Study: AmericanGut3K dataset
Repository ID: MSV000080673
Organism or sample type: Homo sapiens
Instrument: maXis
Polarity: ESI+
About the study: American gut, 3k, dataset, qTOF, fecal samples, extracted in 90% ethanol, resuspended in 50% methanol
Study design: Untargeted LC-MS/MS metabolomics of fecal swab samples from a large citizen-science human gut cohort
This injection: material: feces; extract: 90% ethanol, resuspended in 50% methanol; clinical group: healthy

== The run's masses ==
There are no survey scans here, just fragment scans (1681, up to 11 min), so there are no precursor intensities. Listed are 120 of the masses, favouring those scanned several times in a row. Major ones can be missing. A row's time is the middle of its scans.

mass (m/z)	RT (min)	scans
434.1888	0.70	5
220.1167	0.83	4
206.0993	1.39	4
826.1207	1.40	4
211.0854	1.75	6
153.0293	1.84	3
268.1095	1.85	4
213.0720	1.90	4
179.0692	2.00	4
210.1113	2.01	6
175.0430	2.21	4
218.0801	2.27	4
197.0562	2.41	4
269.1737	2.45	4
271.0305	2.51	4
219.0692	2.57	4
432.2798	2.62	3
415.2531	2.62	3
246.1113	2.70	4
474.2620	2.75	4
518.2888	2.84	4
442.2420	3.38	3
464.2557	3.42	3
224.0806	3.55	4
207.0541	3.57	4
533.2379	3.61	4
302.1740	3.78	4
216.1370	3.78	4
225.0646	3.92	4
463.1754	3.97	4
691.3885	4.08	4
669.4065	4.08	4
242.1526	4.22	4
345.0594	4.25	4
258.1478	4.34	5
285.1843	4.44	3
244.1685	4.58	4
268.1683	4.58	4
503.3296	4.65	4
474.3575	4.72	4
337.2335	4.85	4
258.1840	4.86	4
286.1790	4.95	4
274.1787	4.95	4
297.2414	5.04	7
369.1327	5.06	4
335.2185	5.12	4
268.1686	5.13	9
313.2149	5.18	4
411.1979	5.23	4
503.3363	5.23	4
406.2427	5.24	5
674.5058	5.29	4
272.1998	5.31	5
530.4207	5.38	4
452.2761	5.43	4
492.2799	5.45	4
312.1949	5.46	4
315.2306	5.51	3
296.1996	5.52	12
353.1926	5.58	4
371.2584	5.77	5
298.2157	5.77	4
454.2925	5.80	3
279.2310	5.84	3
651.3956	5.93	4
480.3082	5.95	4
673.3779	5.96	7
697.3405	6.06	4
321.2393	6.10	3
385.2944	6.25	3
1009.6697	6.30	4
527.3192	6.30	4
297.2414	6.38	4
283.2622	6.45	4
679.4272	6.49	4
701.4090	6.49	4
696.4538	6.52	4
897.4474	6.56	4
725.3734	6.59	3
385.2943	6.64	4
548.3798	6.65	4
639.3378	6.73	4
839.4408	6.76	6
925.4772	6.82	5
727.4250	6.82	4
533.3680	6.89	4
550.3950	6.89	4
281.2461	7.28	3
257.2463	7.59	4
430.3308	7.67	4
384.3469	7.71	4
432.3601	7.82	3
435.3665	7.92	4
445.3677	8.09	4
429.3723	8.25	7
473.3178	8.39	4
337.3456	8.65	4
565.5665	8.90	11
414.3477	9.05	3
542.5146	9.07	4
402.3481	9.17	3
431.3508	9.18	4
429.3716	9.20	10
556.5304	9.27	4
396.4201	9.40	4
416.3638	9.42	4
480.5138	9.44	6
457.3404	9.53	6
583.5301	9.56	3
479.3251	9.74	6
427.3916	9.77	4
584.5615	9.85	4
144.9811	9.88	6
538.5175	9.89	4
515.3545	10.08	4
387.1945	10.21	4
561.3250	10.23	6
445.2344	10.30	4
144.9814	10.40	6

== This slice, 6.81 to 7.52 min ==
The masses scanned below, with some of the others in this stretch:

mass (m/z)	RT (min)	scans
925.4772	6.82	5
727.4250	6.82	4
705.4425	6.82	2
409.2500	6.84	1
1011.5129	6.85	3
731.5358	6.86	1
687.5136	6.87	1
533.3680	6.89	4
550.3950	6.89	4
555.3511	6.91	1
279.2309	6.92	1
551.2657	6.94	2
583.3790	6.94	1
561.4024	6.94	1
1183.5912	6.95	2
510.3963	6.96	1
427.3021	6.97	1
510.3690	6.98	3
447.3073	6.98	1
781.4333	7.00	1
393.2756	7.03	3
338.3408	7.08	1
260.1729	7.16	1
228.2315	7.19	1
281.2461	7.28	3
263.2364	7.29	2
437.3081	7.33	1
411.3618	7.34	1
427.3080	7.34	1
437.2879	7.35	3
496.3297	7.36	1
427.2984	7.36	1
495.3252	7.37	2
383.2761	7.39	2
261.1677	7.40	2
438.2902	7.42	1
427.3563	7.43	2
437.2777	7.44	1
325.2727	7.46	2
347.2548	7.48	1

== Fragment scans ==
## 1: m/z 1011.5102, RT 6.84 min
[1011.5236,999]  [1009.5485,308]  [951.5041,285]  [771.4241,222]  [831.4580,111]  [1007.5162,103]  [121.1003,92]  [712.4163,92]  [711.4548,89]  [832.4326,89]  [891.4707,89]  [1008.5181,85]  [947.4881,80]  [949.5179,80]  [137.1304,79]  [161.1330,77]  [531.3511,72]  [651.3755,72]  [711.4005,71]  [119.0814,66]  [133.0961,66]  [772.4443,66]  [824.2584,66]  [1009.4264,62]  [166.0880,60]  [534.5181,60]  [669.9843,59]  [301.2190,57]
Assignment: Tentative composition C49H80NaO20+. This scan alone may not settle the call.

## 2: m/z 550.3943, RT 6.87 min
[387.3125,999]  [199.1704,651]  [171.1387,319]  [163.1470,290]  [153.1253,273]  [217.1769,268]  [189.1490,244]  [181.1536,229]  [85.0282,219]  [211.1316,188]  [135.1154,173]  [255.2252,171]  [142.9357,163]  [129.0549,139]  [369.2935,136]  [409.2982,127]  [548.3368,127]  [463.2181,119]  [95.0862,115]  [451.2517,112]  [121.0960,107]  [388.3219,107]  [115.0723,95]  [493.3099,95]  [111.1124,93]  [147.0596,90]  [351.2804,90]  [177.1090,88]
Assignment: By mass alone: 163.1470 C12H19+, 135.1154 C10H15+, 121.0960 C4H13N2O2+, 85.0282 C4H5O2+. Formula: undetermined. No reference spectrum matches.

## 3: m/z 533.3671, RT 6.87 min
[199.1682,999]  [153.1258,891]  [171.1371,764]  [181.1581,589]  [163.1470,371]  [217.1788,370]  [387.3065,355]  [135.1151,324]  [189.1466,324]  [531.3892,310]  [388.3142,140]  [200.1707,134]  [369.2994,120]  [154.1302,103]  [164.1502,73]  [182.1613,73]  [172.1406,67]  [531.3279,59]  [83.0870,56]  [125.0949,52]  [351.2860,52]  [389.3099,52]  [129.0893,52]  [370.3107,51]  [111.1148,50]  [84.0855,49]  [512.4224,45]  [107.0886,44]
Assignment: [M+H]+ of C28H52O9; a weak lead is CCCCCCCCCC(CC(=O)OC(CCCCCCC)CC(=O)O)OC1OC(C)C(O)C(O)C1O or something close to it. Class: Fatty Acyls.
Possible structures for C28H52O9 [M+H]+ (probability): CCCCCCCCCC(CC(=O)OC(CCCCCCC)CC(=O)O)OC1OC(C)C(O)C(O)C1O 26%; CCCCCCCCCC(CC(=O)O)OC(=O)CC(CCCCCCC)OC1OC(C)C(O)C(O)C1O 18%; none of these 56%
Fragment ions: 387.3065: C22H43O5+; 369.2994: C22H41O4+; 351.2860: C22H39O3+; 217.1788: C12H25O3+; 199.1682: C12H23O2+; 189.1466: C10H21O3+; 181.1581: C12H21O+; 171.1371: C10H19O2+; 163.1470: C12H19+; 153.1258: C10H17O+; 135.1151: C10H15+; 129.0893: C7H13O2+; 125.0949: C8H13O+

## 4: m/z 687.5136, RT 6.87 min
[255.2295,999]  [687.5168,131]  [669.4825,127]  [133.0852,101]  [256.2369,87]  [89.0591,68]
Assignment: Tentative composition C35H73O12+. What was isolated is the M+2 isotope of that ion.

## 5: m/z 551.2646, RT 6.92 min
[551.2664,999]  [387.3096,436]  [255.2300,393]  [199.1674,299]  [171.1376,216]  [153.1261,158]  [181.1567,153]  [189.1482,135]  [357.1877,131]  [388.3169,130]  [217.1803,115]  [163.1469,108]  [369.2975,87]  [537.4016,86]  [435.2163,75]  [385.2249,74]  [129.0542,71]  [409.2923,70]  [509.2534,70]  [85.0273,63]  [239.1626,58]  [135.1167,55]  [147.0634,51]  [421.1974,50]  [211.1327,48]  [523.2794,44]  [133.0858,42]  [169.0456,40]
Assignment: Precursor loses C2H2O to 509.2534. By mass alone: 171.1376 C10H19O2+, 163.1469 C12H19+, 135.1167 C10H15+, 133.0858 C6H13O3+, 129.0542 C6H9O3+, 85.0273 C4H5O2+. Formula: undetermined. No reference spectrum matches.

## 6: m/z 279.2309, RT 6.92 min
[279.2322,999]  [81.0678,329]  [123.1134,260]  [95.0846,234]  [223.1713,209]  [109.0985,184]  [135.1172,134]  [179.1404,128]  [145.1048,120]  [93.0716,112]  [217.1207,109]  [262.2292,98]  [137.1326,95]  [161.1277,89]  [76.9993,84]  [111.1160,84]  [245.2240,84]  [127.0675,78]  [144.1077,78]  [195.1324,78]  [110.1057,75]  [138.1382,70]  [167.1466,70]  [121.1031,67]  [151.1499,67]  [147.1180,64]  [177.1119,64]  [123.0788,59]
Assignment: By mass alone: 111.1160 C8H15+, 95.0846 C7H11+. Formula: undetermined. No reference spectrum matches.

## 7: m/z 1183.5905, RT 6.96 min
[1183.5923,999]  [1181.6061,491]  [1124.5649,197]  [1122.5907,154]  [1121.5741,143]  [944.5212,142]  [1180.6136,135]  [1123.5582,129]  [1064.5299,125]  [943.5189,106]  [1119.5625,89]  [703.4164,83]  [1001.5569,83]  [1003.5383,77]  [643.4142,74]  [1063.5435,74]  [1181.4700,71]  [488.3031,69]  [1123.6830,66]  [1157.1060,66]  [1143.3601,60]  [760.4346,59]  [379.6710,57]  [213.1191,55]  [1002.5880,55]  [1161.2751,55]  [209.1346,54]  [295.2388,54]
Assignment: Formula: undetermined. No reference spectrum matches.

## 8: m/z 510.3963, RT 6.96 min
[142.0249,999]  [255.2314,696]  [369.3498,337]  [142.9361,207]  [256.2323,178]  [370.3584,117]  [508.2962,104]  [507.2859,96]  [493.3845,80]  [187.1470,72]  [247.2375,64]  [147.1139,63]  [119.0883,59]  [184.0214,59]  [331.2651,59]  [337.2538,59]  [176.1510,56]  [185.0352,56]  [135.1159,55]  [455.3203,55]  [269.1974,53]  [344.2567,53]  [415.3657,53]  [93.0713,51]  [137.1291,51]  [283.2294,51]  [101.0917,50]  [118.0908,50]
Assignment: Ion C26H56NO8+, likely [M+NH4]+ of C26H52O8; structure open. This scan alone may not settle the call.
Possible structures for C26H52O8 [M+NH4]+ (probability): CCCCCCCCCCCCCC(=O)OCCOCCOCCOCCOCCOCCO 47%; none of these 53%
Fragment ions: 255.2314: C16H31O2+; 187.1470: C14H19+; 142.0249: C6H6O4+•; 135.1159: C10H15+

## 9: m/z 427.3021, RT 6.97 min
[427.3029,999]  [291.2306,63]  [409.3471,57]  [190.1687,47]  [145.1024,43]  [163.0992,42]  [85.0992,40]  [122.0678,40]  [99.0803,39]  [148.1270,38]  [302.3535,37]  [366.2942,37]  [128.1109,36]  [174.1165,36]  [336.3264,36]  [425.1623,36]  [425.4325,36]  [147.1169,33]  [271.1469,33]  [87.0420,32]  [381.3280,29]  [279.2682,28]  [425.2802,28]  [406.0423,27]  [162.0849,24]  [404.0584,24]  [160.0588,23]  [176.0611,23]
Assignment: The ion is C22H44NaO6+. Another ion of the same compound would help confirm this.

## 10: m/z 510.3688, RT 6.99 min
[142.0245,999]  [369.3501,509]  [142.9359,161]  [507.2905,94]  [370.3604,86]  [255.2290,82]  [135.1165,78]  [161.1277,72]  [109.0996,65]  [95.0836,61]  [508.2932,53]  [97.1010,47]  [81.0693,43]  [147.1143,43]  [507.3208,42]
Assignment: Likely CC(C)CCCC(C)C1CCC2C3CC=C4CC(OP(=O)(O)OCCN)CCC4(C)C3CCC12C or a close isomer (C29H52NO4P, [M+H]+).
Possible structures for C29H52NO4P [M+H]+ (probability): CC(C)CCCC(C)C1CCC2C3CC=C4CC(OP(=O)(O)OCCN)CCC4(C)C3CCC12C 34%; none of these 66%
Fragment ions: 369.3501: C27H45+; 142.0245: C2H9NO4P+; 135.1165: C10H15+; 109.0996: C8H13+; 97.1010: C7H13+; 81.0693: C6H9+

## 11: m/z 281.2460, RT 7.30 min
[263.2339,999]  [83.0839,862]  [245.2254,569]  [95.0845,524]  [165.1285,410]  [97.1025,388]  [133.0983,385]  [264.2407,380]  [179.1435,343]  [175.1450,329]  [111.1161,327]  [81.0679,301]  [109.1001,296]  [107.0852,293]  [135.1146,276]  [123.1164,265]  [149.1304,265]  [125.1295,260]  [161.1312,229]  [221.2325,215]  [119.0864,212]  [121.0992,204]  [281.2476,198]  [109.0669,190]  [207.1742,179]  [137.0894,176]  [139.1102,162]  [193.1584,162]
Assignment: The ion is C18H33O2+. This scan alone may not settle the call.

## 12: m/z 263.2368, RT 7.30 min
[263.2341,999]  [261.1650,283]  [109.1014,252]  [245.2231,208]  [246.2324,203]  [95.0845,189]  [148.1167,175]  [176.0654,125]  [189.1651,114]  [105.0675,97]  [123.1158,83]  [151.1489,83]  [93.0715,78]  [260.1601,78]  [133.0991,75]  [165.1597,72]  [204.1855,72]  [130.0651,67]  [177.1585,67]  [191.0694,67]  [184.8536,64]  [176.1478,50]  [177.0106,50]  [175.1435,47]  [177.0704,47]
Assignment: The ion is C18H31O+. This scan alone may not settle the call.

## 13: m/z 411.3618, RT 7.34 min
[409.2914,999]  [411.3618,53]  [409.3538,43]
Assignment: Tentative composition C29H47O+. This scan alone may not settle the call. Much of the strong signal is not assigned to this ion.

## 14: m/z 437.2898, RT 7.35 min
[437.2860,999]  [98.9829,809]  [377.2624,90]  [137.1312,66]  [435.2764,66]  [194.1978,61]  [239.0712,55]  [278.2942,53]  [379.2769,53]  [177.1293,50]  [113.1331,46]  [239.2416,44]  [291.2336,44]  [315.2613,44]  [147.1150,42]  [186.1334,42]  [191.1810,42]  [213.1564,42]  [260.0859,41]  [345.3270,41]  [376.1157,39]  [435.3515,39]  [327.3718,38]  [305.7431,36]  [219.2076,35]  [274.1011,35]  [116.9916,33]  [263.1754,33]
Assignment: Tentative composition C25H41O6+. This scan alone may not settle the call.

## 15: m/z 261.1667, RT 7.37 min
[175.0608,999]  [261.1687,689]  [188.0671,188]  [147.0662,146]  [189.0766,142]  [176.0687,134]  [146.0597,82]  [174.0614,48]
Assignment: [M+H]+ of C16H21NO2; best candidate, uncertain: 2-heptyl-3-hydroxy-4(1H)-Quinolone, CCCCCCCc1nc2ccccc2c(O)c1O. Class: Quinolines and derivatives. What was isolated is the M+1 isotope of that ion.

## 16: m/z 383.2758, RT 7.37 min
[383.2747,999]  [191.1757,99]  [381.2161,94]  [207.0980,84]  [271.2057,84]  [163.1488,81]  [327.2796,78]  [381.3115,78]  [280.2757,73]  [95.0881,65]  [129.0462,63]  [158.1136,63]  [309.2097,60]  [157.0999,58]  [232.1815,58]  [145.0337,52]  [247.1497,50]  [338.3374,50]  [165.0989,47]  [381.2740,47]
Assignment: Tentative composition C22H39O5+. This scan alone may not settle the call.

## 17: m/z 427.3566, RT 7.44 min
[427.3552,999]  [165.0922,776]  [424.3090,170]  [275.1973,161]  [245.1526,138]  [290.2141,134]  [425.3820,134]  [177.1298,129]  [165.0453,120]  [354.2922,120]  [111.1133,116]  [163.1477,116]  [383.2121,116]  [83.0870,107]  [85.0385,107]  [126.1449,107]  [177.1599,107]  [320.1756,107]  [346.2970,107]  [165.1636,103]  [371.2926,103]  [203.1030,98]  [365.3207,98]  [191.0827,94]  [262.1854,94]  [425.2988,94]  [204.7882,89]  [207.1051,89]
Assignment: The ion is C29H47O2+. This scan alone may not settle the call.

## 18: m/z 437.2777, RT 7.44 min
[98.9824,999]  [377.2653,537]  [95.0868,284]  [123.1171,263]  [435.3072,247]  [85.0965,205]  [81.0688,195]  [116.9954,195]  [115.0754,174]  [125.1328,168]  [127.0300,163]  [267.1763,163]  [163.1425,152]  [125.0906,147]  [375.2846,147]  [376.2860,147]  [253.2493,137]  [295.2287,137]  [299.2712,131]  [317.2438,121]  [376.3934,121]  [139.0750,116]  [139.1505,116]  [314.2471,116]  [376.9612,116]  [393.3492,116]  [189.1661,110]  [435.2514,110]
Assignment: By mass alone: 163.1425 C7H19N2O2+, 139.0750 C8H11O2+, 115.0754 C6H11O2+, 81.0688 C6H9+. Formula: undetermined. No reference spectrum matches.

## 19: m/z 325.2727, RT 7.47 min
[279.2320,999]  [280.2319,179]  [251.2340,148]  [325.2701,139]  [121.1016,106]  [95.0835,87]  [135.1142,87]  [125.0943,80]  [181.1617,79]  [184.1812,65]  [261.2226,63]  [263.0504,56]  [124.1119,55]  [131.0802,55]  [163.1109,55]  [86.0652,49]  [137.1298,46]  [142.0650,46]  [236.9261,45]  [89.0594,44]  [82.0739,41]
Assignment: Tentative composition C20H37O3+.

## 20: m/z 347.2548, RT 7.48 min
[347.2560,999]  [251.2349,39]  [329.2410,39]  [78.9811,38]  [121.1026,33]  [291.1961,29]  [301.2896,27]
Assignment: Tentative composition C22H35O3+. This scan alone may not settle the call.

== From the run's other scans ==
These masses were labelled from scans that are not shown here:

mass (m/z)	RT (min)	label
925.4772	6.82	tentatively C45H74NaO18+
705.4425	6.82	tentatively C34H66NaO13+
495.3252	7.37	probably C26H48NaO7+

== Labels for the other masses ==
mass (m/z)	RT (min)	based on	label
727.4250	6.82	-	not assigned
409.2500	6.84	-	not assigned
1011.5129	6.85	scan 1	tentatively C49H80NaO20+
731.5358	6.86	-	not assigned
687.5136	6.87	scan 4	perhaps an isotope peak of C35H73O12+
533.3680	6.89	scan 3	tentatively CCCCCCCCCC(CC(=O)OC(CCCCCCC)CC(=O)O)OC1OC(C)C(O)C(O)C1O or an isomer, C28H52O9 [M+H]+
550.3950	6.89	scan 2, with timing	probably [M+NH4]+ of the molecule that gives 533.3680 (C28H52O9)
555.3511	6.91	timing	probably [M+Na]+ of the molecule that gives 533.3680 (C28H52O9)
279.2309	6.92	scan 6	not assigned
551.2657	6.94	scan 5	not assigned
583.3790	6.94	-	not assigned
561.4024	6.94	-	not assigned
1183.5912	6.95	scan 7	not assigned
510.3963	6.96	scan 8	probably C26H52O8 [M+NH4]+
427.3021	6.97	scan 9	probably C22H44NaO6+
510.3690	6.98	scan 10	likely CC(C)CCCC(C)C1CCC2C3CC=C4CC(OP(=O)(O)OCCN)CCC4(C)C3CCC12C or an isomer, C29H52NO4P [M+H]+
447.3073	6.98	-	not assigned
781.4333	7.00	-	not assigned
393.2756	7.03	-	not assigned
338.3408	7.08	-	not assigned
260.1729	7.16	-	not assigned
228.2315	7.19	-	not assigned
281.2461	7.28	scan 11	probably C18H33O2+
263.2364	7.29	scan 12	probably C18H31O+
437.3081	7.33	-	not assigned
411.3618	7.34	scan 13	tentatively C29H47O+ (the spectrum may be mixed)
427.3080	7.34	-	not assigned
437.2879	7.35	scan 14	tentatively C25H41O6+
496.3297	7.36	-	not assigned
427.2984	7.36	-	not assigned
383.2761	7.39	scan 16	tentatively C22H39O5+
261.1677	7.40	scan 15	perhaps an isotope peak of C16H22NO2+
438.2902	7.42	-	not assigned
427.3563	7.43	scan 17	probably C29H47O2+
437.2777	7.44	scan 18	not assigned
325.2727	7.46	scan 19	tentatively C20H37O3+
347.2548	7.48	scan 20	tentatively C22H35O3+

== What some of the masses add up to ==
- At 6.89 min, 3 masses probably come from one molecule, tentatively CCCCCCCCCC(CC(=O)OC(CCCCCCC)CC(=O)O)OC1OC(C)C(O)C(O)C1O or an isomer (C28H52O9): 533.3680 [M+H]+, 555.3511 [M+Na]+ and 550.3950 [M+NH4]+.